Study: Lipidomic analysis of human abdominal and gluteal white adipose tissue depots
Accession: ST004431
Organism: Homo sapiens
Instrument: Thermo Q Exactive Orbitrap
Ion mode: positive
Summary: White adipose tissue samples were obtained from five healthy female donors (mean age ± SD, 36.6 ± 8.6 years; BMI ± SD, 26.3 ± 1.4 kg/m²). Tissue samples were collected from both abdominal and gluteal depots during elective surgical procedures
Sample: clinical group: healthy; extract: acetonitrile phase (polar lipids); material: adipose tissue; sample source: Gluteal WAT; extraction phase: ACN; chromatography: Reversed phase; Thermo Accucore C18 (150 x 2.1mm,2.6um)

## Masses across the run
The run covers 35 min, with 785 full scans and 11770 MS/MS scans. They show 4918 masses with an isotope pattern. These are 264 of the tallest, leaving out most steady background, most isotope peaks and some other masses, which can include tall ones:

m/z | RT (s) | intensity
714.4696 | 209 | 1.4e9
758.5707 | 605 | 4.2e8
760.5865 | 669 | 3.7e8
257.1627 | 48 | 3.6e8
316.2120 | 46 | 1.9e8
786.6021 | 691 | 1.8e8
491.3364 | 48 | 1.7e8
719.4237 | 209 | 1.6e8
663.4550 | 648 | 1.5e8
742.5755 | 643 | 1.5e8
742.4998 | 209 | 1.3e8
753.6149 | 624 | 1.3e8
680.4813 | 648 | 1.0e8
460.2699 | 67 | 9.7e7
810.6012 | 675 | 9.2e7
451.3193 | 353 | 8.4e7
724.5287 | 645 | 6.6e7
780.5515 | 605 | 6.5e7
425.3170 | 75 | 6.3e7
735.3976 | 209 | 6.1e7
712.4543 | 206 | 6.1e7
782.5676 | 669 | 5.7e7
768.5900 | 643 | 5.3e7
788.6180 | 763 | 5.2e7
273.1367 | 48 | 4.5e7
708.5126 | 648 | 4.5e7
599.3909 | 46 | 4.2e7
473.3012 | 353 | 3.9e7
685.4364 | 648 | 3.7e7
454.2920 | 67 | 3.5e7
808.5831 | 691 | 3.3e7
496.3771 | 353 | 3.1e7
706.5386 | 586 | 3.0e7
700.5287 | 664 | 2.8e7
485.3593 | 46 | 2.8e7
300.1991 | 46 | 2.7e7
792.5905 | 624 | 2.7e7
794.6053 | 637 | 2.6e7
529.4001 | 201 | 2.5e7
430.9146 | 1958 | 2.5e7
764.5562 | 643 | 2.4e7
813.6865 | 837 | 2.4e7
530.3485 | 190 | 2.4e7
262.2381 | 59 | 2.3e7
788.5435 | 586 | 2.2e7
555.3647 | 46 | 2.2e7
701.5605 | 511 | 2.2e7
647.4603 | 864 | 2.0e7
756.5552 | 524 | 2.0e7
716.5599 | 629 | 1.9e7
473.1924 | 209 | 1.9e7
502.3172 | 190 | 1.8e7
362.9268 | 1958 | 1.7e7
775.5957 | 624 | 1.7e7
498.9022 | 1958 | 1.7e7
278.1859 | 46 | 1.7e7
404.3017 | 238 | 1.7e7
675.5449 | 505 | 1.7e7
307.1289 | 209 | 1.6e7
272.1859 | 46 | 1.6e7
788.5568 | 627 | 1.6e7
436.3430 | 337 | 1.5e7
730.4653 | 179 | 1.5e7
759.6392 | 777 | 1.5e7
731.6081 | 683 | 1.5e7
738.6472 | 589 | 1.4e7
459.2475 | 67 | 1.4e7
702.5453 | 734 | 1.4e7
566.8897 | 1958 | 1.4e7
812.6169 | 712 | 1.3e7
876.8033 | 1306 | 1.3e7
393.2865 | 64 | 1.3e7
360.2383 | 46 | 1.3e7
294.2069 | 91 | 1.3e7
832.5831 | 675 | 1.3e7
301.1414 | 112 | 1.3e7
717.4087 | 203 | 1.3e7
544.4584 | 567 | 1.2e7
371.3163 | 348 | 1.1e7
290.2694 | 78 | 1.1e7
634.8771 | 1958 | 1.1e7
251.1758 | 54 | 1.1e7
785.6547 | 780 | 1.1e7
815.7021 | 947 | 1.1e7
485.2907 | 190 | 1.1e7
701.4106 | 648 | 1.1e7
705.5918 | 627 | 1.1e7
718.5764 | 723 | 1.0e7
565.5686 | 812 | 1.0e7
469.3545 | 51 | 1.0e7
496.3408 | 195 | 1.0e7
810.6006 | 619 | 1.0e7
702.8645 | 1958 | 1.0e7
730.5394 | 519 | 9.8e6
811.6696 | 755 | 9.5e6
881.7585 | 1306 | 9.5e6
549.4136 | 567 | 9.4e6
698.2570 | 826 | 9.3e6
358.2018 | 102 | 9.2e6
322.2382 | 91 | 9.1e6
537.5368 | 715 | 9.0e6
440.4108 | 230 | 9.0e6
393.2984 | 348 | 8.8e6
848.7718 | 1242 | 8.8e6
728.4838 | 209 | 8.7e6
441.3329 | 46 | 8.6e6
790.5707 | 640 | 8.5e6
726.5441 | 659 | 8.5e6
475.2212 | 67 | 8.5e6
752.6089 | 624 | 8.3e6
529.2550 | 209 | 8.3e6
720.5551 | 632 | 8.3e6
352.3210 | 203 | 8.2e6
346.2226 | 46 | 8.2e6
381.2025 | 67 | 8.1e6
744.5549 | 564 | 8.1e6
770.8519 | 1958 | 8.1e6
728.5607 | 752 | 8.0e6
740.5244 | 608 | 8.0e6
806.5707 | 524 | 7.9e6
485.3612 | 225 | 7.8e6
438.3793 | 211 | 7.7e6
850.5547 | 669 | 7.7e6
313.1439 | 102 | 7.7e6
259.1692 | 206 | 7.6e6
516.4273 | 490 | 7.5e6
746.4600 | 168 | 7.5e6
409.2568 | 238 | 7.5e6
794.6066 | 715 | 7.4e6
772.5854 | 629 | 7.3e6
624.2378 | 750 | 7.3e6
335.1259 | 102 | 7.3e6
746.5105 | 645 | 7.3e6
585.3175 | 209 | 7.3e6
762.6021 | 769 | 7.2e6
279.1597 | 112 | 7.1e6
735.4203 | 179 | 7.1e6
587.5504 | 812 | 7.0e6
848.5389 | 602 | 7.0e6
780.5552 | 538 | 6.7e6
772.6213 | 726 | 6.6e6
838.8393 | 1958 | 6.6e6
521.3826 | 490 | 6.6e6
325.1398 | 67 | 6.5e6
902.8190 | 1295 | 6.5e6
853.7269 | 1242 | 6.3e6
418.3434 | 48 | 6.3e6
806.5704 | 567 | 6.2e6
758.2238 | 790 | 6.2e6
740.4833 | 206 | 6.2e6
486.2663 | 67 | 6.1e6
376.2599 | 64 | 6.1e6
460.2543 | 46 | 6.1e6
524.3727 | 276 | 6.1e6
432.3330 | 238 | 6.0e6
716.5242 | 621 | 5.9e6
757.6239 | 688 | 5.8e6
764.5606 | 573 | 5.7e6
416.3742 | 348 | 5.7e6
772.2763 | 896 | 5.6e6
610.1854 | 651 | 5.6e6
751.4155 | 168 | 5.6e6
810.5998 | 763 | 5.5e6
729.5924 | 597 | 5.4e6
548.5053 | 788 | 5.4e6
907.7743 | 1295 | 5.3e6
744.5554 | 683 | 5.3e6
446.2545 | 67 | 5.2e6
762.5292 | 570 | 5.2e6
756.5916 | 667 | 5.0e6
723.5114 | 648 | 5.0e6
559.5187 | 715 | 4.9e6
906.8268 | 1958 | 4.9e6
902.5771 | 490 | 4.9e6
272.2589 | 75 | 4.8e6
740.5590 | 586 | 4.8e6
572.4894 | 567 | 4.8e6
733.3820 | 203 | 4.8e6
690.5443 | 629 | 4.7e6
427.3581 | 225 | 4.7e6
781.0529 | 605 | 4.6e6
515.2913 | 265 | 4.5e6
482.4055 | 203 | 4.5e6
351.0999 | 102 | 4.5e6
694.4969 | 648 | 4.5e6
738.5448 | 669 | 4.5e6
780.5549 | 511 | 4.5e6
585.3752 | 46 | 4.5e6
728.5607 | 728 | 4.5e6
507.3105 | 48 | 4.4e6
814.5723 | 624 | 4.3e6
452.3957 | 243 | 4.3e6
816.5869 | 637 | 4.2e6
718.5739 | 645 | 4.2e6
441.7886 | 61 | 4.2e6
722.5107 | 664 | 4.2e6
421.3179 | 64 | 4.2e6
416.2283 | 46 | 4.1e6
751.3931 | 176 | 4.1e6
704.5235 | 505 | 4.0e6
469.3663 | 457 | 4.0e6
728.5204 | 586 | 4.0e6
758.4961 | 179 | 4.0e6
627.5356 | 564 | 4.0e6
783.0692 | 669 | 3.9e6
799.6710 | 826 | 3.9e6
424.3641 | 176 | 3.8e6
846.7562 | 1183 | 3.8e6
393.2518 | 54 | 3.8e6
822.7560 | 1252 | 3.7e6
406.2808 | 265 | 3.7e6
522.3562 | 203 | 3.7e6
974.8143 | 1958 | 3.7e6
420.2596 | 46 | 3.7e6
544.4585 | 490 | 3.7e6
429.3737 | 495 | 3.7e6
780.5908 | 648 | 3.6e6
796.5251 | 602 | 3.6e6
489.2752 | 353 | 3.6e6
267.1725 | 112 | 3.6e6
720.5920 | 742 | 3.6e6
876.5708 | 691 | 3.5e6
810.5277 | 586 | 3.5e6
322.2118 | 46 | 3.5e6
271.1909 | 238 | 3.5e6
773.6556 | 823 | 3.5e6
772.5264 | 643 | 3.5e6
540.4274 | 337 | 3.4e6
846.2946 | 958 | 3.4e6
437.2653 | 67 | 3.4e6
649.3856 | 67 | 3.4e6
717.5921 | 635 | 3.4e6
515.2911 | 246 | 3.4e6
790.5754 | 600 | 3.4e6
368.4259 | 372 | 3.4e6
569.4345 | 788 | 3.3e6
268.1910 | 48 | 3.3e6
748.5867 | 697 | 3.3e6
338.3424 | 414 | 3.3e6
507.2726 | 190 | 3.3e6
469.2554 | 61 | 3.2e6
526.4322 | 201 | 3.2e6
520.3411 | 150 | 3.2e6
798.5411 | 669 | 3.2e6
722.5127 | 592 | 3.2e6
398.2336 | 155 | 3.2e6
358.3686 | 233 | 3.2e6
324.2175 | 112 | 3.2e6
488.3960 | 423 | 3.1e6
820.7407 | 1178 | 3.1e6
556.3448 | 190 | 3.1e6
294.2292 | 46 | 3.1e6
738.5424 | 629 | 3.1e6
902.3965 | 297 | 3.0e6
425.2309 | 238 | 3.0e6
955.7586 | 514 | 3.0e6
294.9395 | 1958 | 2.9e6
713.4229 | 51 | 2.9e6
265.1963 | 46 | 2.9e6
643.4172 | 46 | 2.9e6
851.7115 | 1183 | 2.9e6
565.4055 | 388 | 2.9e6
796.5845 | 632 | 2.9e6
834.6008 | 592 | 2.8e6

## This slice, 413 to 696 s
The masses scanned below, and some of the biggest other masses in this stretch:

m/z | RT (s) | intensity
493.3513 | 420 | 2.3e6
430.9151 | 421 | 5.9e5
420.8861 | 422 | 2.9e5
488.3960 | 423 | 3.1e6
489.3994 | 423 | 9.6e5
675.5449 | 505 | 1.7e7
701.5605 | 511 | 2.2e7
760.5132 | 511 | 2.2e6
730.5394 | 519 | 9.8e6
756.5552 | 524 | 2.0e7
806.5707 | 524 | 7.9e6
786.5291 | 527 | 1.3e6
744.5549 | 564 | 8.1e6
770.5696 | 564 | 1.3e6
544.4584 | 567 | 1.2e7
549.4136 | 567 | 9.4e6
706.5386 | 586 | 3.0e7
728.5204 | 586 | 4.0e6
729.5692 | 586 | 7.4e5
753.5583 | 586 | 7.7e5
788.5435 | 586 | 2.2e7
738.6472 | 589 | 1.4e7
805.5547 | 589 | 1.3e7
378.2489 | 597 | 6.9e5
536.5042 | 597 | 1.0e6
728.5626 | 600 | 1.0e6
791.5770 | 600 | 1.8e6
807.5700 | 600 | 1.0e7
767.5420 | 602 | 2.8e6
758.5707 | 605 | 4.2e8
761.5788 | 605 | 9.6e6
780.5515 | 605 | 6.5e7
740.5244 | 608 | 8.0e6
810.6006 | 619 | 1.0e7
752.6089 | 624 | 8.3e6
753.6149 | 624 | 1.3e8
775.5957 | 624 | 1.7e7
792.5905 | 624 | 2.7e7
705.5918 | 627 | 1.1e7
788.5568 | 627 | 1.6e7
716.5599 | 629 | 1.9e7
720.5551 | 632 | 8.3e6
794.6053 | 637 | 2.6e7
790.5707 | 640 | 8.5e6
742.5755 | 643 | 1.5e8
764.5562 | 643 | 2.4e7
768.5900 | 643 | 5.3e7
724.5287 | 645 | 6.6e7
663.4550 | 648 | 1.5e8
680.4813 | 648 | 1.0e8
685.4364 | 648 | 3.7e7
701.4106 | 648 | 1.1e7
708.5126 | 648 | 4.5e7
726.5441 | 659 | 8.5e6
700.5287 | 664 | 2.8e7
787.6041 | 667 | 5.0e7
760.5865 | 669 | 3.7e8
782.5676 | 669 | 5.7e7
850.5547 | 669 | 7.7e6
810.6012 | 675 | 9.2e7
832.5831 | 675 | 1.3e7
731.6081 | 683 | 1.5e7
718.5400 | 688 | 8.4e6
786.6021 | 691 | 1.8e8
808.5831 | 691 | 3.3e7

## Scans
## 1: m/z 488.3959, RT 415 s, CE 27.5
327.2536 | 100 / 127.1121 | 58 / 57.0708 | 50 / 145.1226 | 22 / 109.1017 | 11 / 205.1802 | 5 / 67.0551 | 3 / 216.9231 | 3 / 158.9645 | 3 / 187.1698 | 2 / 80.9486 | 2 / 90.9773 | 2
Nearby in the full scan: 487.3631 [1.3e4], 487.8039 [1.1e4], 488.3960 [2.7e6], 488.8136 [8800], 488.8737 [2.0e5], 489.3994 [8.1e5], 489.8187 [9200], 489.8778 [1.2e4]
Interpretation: Best ion formula, uncertain: C27H54NO6+.
Assigned peaks:
- 57.0708: C4H9+
- 109.1017: C8H13+
- 127.1121: C8H15O+
- 145.1226: C8H17O2+
- 205.1802: C11H25O3+
- 327.2536: C19H35O4+ (C8H19NO2 lost)

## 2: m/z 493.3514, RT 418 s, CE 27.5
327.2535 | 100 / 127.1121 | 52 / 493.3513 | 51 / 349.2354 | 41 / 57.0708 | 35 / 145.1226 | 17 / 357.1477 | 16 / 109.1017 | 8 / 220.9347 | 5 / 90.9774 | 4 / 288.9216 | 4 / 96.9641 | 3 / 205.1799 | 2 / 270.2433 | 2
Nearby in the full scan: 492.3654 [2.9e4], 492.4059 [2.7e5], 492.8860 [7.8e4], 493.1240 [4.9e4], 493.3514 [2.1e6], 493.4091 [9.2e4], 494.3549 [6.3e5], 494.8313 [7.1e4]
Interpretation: Best ion formula, uncertain: C27H50NaO6+.
Assigned peaks:
- 57.0708: C4H9+
- 109.1017: C8H13+
- 127.1121: C8H15O+
- 145.1226: C8H17O2+
- 327.2535: C19H35O4+ (C8H15NaO2 lost)
- 349.2354: C19H34NaO4+ (C8H16O2 lost)
- 493.3513: C27H50NaO6+ precursor

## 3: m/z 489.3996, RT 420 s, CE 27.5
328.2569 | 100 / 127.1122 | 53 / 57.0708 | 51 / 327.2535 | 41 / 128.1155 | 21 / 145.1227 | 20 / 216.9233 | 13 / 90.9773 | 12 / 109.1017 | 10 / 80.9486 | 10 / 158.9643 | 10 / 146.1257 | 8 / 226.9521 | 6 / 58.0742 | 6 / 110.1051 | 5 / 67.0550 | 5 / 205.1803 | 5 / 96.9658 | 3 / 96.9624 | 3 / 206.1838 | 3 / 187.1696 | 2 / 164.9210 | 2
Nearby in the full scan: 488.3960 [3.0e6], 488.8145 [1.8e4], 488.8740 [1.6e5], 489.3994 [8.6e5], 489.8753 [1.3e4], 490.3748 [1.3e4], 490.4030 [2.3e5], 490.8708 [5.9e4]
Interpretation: Composition C27H54NO6+; not identified further. What was isolated is the M+1 isotope of that ion. (p = 0.98)

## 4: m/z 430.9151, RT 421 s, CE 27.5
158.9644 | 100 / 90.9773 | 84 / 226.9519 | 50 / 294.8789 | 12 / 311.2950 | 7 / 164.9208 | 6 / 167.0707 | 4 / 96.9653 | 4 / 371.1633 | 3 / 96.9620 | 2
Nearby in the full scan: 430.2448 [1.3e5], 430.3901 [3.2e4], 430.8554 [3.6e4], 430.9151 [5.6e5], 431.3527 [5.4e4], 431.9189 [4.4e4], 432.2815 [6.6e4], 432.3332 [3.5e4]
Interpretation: Likely salt cluster ion. (p = 0.84)

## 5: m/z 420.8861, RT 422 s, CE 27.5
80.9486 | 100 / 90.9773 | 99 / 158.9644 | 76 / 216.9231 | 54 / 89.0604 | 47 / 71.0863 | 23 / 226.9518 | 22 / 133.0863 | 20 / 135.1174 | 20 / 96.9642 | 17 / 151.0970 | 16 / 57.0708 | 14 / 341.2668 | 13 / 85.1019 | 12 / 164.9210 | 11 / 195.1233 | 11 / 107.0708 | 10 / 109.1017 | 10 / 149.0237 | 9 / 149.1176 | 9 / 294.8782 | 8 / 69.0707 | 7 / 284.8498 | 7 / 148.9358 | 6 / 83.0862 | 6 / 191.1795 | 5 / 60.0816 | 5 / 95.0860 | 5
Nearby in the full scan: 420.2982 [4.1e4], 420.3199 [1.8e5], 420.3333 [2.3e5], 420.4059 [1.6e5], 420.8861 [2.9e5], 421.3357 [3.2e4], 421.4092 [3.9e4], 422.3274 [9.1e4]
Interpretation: Likely inorganic or metal-containing ion. (p = 0.80)

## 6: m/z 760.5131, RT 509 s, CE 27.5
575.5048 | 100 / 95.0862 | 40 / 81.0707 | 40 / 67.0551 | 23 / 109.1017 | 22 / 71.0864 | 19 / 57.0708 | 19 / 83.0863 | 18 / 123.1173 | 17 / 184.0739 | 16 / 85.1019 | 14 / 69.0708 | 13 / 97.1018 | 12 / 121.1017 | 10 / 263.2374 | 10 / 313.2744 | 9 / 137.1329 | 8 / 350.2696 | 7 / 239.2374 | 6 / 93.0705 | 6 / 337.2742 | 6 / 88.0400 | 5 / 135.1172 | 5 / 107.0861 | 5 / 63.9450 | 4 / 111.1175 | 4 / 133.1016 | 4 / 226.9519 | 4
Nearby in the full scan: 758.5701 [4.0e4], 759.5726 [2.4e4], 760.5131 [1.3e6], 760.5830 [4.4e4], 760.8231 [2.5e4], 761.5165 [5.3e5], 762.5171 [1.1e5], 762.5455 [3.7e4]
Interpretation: Lipid: PS 34:2 (C40H74NO10P, [M+H]+).
Assigned peaks:
- 57.0708: C4H9+
- 67.0551: C5H7+
- 69.0708: C5H9+
- 71.0864: C5H11+
- 81.0707: C6H9+
- 83.0863: C6H11+
- 85.1019: C6H13+
- 88.0400: C3H6NO2+
- 93.0705: C7H9+
- 95.0862: C7H11+
- 97.1018: C7H13+
- 107.0861: C8H11+
- 109.1017: C8H13+
- 121.1017: C9H13+
- 123.1173: C9H15+
- 135.1172: C10H15+
- 137.1329: C10H17+
- 239.2374: C16H31O+
- 263.2374: C18H31O+
- 313.2744: C19H37O3+
- 337.2742: C21H37O3+
- 350.2696: C21H36NO3+
- 575.5048: C37H67O4+ (C3H8NO6P lost)

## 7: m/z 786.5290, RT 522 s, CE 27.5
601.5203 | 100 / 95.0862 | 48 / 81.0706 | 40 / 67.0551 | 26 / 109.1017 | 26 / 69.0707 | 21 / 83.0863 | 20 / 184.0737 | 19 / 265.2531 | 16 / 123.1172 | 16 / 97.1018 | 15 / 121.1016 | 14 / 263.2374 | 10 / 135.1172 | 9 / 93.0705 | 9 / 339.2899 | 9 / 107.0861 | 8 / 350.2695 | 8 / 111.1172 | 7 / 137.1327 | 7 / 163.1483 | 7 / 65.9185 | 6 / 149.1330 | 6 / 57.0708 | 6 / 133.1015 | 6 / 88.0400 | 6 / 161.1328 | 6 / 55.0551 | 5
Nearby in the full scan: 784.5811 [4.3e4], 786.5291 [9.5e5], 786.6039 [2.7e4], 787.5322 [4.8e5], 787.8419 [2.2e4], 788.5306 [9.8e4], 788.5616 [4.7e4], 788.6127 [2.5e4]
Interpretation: Level 3: PS 36:3 | C42H76NO10P | [M+H]+.
Assigned peaks:
- 55.0551: C4H7+
- 57.0708: C4H9+
- 67.0551: C5H7+
- 69.0707: C5H9+
- 81.0706: C6H9+
- 83.0863: C6H11+
- 88.0400: C3H6NO2+
- 93.0705: C7H9+
- 95.0862: C7H11+
- 97.1018: C7H13+
- 107.0861: C8H11+
- 109.1017: C8H13+
- 111.1172: C8H15+
- 121.1016: C9H13+
- 123.1172: C9H15+
- 133.1015: C10H13+
- 135.1172: C10H15+
- 137.1327: C10H17+
- 149.1330: C11H17+
- 161.1328: C12H17+
- 163.1483: C12H19+
- 263.2374: C18H31O+
- 265.2531: C18H33O+
- 339.2899: C21H39O3+
- 350.2695: C21H36NO3+
- 601.5203: C39H69O4+ (C3H8NO6P lost)

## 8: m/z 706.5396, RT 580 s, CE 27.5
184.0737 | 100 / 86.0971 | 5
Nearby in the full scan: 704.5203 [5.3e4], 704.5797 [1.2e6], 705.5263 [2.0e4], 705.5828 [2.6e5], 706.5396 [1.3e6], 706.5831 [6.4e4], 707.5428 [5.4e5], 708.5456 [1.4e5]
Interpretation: Lipid PC 30:0 (C38H76NO8P, [M+H]+); chains and positions are not fixed. (p = 0.93).
Assigned peaks:
- 86.0971: C5H12N+
- 184.0737: C5H15NO4P+

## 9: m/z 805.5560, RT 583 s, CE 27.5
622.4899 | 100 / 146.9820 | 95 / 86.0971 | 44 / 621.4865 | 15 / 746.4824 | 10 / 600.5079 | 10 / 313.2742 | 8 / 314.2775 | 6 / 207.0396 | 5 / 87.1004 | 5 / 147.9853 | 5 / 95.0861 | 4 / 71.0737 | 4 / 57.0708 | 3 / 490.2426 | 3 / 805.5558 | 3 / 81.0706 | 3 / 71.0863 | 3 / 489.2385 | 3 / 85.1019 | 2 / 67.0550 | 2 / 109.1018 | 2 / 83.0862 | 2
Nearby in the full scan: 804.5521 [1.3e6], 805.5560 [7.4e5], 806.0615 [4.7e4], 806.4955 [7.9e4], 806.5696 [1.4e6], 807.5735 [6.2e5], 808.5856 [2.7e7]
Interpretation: A weak lead: PC 36:4, C44H80NO8P, [M+Na]+. What was isolated is the M+1 isotope of that ion. (p = 0.56)

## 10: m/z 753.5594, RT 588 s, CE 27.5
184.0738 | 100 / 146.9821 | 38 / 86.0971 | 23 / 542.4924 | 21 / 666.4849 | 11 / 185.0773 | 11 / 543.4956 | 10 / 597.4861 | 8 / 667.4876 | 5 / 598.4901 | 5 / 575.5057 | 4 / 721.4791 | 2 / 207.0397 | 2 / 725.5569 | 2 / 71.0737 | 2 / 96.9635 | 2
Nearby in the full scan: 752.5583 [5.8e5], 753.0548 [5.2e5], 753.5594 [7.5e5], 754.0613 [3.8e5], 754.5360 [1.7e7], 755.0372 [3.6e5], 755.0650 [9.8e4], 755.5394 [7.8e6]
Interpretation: Likely multiply charged ion. Another ion of the same compound would help confirm this. (p = 0.90)

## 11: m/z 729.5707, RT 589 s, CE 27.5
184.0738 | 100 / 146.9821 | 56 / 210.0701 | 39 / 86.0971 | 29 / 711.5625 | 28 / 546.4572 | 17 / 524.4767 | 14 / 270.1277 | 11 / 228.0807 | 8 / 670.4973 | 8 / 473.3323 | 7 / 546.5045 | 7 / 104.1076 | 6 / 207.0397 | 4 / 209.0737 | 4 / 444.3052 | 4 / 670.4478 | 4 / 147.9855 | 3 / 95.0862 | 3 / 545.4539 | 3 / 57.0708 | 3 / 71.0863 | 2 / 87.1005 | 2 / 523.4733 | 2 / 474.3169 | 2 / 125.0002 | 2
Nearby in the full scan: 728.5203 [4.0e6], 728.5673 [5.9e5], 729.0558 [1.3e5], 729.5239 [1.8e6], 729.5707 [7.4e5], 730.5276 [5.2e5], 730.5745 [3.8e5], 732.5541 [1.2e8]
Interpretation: Fragments with one fitting formula: 104.1076 C5H14NO+, 86.0971 C5H12N+. No formula scored well. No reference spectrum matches. The spectrum may be mixed.

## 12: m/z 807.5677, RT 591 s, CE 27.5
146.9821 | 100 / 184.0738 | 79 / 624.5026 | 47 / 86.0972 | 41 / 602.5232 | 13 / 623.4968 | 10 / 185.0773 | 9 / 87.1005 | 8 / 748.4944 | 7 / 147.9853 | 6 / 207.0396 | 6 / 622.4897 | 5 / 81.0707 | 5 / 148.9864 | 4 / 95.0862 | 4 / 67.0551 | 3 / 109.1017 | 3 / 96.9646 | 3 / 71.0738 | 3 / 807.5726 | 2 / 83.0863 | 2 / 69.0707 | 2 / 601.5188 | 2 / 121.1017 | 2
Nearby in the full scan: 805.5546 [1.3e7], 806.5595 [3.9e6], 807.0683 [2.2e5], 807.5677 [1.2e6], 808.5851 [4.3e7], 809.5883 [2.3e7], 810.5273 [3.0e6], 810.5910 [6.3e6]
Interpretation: Best ion formula, uncertain: C45H80N2O8P+. Another ion of the same compound would help confirm this. (p = 0.72).
Assigned peaks:
- 81.0707: C6H9+
- 86.0972: C5H12N+
- 95.0862: C7H11+
- 184.0738: C5H15NO4P+
- 207.0396: C9H7N2O4+
- 748.4944: C42H71NO8P+ (C3H9N lost)
- 807.5726: C45H80N2O8P+ precursor

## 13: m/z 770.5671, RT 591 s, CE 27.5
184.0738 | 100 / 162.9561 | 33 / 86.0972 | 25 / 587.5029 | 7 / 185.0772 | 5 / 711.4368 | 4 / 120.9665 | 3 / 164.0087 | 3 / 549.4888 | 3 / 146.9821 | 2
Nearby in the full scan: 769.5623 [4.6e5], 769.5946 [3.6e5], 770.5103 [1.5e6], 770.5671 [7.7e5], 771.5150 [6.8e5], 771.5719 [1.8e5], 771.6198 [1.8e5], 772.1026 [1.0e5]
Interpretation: Best ion formula, uncertain: C43H81NO8P+. The spectrum may be mixed.
Assigned peaks:
- 86.0972: C5H12N+
- 184.0738: C5H15NO4P+

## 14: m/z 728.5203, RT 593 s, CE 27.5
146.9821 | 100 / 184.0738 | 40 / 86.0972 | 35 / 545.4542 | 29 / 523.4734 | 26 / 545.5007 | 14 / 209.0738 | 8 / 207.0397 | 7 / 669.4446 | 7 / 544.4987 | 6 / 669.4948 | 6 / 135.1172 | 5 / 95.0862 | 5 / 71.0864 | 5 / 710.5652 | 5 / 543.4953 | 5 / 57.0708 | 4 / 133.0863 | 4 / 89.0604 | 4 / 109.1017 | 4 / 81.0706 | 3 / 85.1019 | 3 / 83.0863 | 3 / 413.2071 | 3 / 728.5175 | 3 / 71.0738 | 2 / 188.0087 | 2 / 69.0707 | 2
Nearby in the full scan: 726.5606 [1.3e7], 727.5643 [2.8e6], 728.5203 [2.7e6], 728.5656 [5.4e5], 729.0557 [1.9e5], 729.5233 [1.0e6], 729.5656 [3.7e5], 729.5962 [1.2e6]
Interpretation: This mass peaks at the same time as that of scan 8, and together they fit one molecule, C38H76NO8P, as [M+H]+ there and [M+Na]+ here. So this ion is probably C38H76NNaO8P+.
Assigned peaks:
- 57.0708: C4H9+
- 71.0864: C5H11+
- 86.0972: C5H12N+
- 95.0862: C7H11+
- 135.1172: C10H15+
- 146.9821: C2H5NaO4P+
- 207.0397: C5H13NaO5P+
- 523.4734: C33H63O4+
- 545.4542: C33H62NaO4+ (C5H14NO4P lost)
- 728.5175: C38H76NNaO8P+ precursor

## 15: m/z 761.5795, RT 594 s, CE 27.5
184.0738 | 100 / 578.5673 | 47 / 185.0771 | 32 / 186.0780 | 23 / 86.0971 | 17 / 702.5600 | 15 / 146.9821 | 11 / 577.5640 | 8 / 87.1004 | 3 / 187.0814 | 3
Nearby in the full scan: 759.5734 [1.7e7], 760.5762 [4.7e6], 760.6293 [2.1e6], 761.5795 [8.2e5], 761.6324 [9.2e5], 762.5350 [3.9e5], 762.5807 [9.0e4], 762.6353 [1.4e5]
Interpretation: Best ion formula, uncertain: C41H82N2O8P+. Another ion of the same compound would help confirm this. (p = 0.71) The spectrum may be mixed.
Assigned peaks:
- 86.0971: C5H12N+
- 184.0738: C5H15NO4P+

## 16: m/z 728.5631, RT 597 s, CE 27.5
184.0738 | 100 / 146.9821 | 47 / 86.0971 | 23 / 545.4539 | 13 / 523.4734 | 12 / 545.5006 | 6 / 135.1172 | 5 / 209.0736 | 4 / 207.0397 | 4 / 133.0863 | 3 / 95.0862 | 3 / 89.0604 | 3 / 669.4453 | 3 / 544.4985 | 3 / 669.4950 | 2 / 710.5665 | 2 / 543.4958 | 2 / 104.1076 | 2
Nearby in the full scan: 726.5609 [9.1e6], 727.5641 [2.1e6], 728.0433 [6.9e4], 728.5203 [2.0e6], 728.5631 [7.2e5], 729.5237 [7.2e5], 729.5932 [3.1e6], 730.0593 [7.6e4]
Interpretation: C41H79NO7P+; most likely C41H78NO7P as [M+H]+. No structure assigned. A better scan would help confirm this. (p = 0.86) The spectrum may be mixed.
Assigned peaks:
- 86.0971: C5H12N+
- 135.1172: C10H15+
- 184.0738: C5H15NO4P+
- 523.4734: C33H63O4+

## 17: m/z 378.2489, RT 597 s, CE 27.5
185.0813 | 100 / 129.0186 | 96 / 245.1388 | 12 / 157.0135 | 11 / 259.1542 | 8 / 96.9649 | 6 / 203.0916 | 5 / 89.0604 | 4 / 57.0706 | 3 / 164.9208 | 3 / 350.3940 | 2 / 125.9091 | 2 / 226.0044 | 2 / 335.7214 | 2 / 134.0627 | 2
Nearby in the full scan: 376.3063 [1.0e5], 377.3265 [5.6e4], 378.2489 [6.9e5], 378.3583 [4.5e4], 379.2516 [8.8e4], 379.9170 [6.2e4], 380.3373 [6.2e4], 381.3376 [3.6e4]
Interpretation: [M+NH4]+ of C18H32O7, probably Tributyl citrate, CCCCOC(=O)CC(O)(CC(=O)OCCCC)C(=O)OCCCC. (p = 0.73).
Structure candidates for C18H32O7 [M+NH4]+, most likely first:
- 73% Tributyl citrate, CCCCOC(=O)CC(O)(CC(=O)OCCCC)C(=O)OCCCC
- 5% tris(2-methylpropyl) 2-hydroxypropane-1,2,3-tricarboxylate, CC(C)COC(=O)CC(O)(CC(=O)OCC(C)C)C(=O)OCC(C)C
- 3% dibutyl 2-(1-butylperoxyethenyl)-2-hydroxybutanedioate, C=C(OOCCCC)C(O)(CC(=O)OCCCC)C(=O)OCCCC
- 19% something else
Assigned peaks:
- 129.0186: C5H5O4+
- 157.0135: C6H5O5+
- 185.0813: C9H13O4+
- 203.0916: C9H15O5+ (C9H21NO2 lost)
- 245.1388: C12H21O5+ (C6H15NO2 lost)
- 259.1542: C13H23O5+ (C5H13NO2 lost)

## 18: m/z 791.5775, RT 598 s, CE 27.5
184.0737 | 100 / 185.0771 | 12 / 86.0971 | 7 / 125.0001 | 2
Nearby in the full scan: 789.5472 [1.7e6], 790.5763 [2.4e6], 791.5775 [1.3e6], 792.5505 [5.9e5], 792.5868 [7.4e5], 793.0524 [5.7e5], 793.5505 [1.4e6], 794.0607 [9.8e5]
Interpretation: Likely the lipid PC O-38:7 (C46H80NO7P, [M+H]+). What was isolated is the M+1 isotope of that ion. (p = 0.86)

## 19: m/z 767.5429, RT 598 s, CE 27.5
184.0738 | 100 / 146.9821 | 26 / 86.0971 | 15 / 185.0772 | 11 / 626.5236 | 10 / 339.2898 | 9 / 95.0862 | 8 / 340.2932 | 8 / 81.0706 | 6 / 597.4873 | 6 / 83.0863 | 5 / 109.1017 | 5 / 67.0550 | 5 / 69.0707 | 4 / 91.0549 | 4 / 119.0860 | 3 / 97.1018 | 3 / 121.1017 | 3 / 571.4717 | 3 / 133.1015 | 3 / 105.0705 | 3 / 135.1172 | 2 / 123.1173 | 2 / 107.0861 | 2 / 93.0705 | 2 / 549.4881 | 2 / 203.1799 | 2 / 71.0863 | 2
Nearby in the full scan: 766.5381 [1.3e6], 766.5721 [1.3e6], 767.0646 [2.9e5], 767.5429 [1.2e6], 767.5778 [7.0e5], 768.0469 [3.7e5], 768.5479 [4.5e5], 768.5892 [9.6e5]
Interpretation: Composition C43H77NO8P+; not identified further. What was isolated is the M+1 isotope of that ion. (p = 0.91)

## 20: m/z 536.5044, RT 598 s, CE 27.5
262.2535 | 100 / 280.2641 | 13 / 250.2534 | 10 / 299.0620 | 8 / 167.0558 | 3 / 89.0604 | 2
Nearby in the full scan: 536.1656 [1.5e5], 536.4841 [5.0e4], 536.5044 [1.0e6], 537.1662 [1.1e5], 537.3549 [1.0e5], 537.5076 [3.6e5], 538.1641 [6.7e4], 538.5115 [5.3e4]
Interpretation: A weak lead: Cer 34:2;O2, C34H65NO3, [M+H]+. (p = 0.52).
Assigned peaks:
- 250.2534: C17H32N+
- 262.2535: C18H32N+
- 280.2641: C18H34NO+

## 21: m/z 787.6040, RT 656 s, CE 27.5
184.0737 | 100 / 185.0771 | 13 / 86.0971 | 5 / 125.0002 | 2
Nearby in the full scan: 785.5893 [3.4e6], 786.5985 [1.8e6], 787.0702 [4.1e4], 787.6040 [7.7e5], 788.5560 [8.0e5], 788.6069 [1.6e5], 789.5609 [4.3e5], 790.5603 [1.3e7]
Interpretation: Best ion formula, uncertain: C44H85NO8P+. What was isolated is the M+1 isotope of that ion. (p = 0.89)

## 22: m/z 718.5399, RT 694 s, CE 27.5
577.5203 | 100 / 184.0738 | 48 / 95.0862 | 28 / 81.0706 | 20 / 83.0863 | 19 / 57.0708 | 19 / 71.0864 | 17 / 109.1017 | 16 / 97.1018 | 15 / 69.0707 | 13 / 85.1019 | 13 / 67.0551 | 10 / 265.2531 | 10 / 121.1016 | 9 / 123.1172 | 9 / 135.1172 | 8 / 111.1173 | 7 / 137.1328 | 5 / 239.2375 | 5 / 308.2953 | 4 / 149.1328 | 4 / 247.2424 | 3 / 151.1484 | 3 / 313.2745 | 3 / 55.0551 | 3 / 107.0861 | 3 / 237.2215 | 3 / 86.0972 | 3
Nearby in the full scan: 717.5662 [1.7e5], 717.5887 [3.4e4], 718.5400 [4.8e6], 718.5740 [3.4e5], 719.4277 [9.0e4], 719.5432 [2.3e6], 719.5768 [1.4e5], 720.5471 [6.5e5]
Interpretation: Composition C39H77NO8P+; not identified further. (p = 1.00).
Assigned peaks:
- 57.0708: C4H9+
- 67.0551: C5H7+
- 69.0707: C5H9+
- 71.0864: C5H11+
- 81.0706: C6H9+
- 83.0863: C6H11+
- 85.1019: C6H13+
- 95.0862: C7H11+
- 97.1018: C7H13+
- 109.1017: C8H13+
- 111.1173: C8H15+
- 121.1016: C9H13+
- 123.1172: C9H15+
- 135.1172: C10H15+
- 137.1328: C10H17+
- 184.0738: C5H15NO4P+
- 239.2375: C16H31O+
- 265.2531: C18H33O+
- 308.2953: C20H38NO+
- 577.5203: C37H69O4+ (C2H8NO4P lost)

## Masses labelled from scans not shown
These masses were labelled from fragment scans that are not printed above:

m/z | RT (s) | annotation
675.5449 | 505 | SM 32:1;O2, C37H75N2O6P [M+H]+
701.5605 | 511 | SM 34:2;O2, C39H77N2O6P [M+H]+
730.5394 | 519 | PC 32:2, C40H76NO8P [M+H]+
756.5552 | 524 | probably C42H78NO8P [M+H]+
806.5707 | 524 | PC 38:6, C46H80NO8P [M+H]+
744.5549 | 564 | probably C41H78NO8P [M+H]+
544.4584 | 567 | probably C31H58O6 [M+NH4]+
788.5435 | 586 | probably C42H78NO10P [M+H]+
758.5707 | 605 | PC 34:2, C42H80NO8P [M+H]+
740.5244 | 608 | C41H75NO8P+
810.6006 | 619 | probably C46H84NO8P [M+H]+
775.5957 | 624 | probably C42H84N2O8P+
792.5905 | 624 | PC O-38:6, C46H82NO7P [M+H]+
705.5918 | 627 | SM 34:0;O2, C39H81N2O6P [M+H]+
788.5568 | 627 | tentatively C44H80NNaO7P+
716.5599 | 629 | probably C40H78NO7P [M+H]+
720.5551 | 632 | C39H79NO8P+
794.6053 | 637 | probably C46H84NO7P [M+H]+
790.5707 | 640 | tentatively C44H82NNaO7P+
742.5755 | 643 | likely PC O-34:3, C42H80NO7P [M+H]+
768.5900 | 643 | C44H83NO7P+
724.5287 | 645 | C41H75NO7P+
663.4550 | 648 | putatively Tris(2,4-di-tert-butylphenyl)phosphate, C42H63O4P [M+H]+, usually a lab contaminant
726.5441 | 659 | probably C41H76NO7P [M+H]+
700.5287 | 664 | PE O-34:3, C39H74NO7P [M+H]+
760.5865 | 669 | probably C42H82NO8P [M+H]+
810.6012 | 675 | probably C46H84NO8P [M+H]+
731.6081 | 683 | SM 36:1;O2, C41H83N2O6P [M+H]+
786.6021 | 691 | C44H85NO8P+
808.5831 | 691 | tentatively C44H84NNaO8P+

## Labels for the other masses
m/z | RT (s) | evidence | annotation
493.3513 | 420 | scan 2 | tentatively C27H50NaO6+
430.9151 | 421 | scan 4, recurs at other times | probably a salt cluster ion (perhaps background, or a peak's tail)
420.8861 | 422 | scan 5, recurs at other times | probably an inorganic or metal-containing ion (perhaps background, or a peak's tail)
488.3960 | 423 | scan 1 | tentatively C27H54NO6+
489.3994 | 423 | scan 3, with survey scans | probably an isotope peak of 488.3960
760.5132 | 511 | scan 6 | PS 34:2, C40H74NO10P [M+H]+
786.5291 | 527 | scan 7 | PS 36:3, C42H76NO10P [M+H]+
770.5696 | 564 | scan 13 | tentatively C43H81NO8P+ (the spectrum may be mixed)
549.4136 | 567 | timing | probably [M+Na]+ of the molecule that gives 544.4584 (C31H58O6)
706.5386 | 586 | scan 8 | PC 30:0, C38H76NO8P [M+H]+
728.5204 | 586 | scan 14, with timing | probably [M+Na]+ of the molecule that gives 706.5386 (PC 30:0)
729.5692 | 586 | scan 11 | unlabelled
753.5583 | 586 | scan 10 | probably a multiply charged ion
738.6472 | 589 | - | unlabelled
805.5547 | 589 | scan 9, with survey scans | probably an isotope peak of 804.5513
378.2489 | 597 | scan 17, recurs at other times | likely Tributyl citrate, C18H32O7 [M+NH4]+, usually a lab contaminant (perhaps background, or a peak's tail)
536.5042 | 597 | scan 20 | tentatively Cer 34:2;O2, C34H65NO3 [M+H]+
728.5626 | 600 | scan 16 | probably C41H78NO7P [M+H]+ (the spectrum may be mixed)
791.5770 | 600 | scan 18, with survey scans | probably an isotope peak of 790.5754
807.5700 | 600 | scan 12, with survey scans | probably an isotope peak of 806.5665, and not the ion that its scan alone suggests
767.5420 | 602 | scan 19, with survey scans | probably an isotope peak of 766.5381
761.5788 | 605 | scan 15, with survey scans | probably an isotope peak of 758.5707, and not the ion that its scan alone suggests
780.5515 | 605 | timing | probably [M+Na]+ of the molecule that gives 758.5707 (PC 34:2)
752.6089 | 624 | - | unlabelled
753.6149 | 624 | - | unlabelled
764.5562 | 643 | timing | probably [M+Na]+ of the molecule that gives 742.5755 (likely PC O-34:3)
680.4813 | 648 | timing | probably [M+NH4]+ of the molecule that gives 663.4550 (putatively Tris(2,4-di-tert-butylphenyl)phosphate), usually a lab contaminant
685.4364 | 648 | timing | probably [M+Na]+ of the molecule that gives 663.4550 (putatively Tris(2,4-di-tert-butylphenyl)phosphate), usually a lab contaminant
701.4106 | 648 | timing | probably [M+K]+ of the molecule that gives 663.4550 (putatively Tris(2,4-di-tert-butylphenyl)phosphate), usually a lab contaminant
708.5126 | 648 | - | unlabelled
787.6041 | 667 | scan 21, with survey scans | probably an isotope peak of 786.6009
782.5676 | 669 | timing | probably [M+Na]+ of the molecule that gives 760.5865 (C42H82NO8P)
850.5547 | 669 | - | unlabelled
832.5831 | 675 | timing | probably [M+Na]+ of the molecule that gives 810.6012 (C46H84NO8P)
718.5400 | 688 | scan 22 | C39H77NO8P+

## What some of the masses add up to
- At 567 s, 2 masses probably come from one molecule, C31H58O6: 544.4584 [M+NH4]+ and 549.4136 [M+Na]+.
- At 586 s, 2 masses probably come from one molecule, PC 30:0 (C38H76NO8P): 706.5386 [M+H]+ and 728.5204 [M+Na]+.
- At 605 s, 2 masses probably come from one molecule, PC 34:2 (C42H80NO8P): 758.5707 [M+H]+ and 780.5515 [M+Na]+.
- At 643 s, 2 masses probably come from one molecule, likely PC O-34:3 (C42H80NO7P): 742.5755 [M+H]+ and 764.5562 [M+Na]+.
- At 648 s, 4 masses probably come from one molecule, putatively Tris(2,4-di-tert-butylphenyl)phosphate (C42H63O4P), usually a lab contaminant: 663.4550 [M+H]+, 685.4364 [M+Na]+, 680.4813 [M+NH4]+ and 701.4106 [M+K]+.
- At 669 s, 2 masses probably come from one molecule, C42H82NO8P: 760.5865 [M+H]+ and 782.5676 [M+Na]+.
- At 675 s, 2 masses probably come from one molecule, C46H84NO8P: 810.6012 [M+H]+ and 832.5831 [M+Na]+.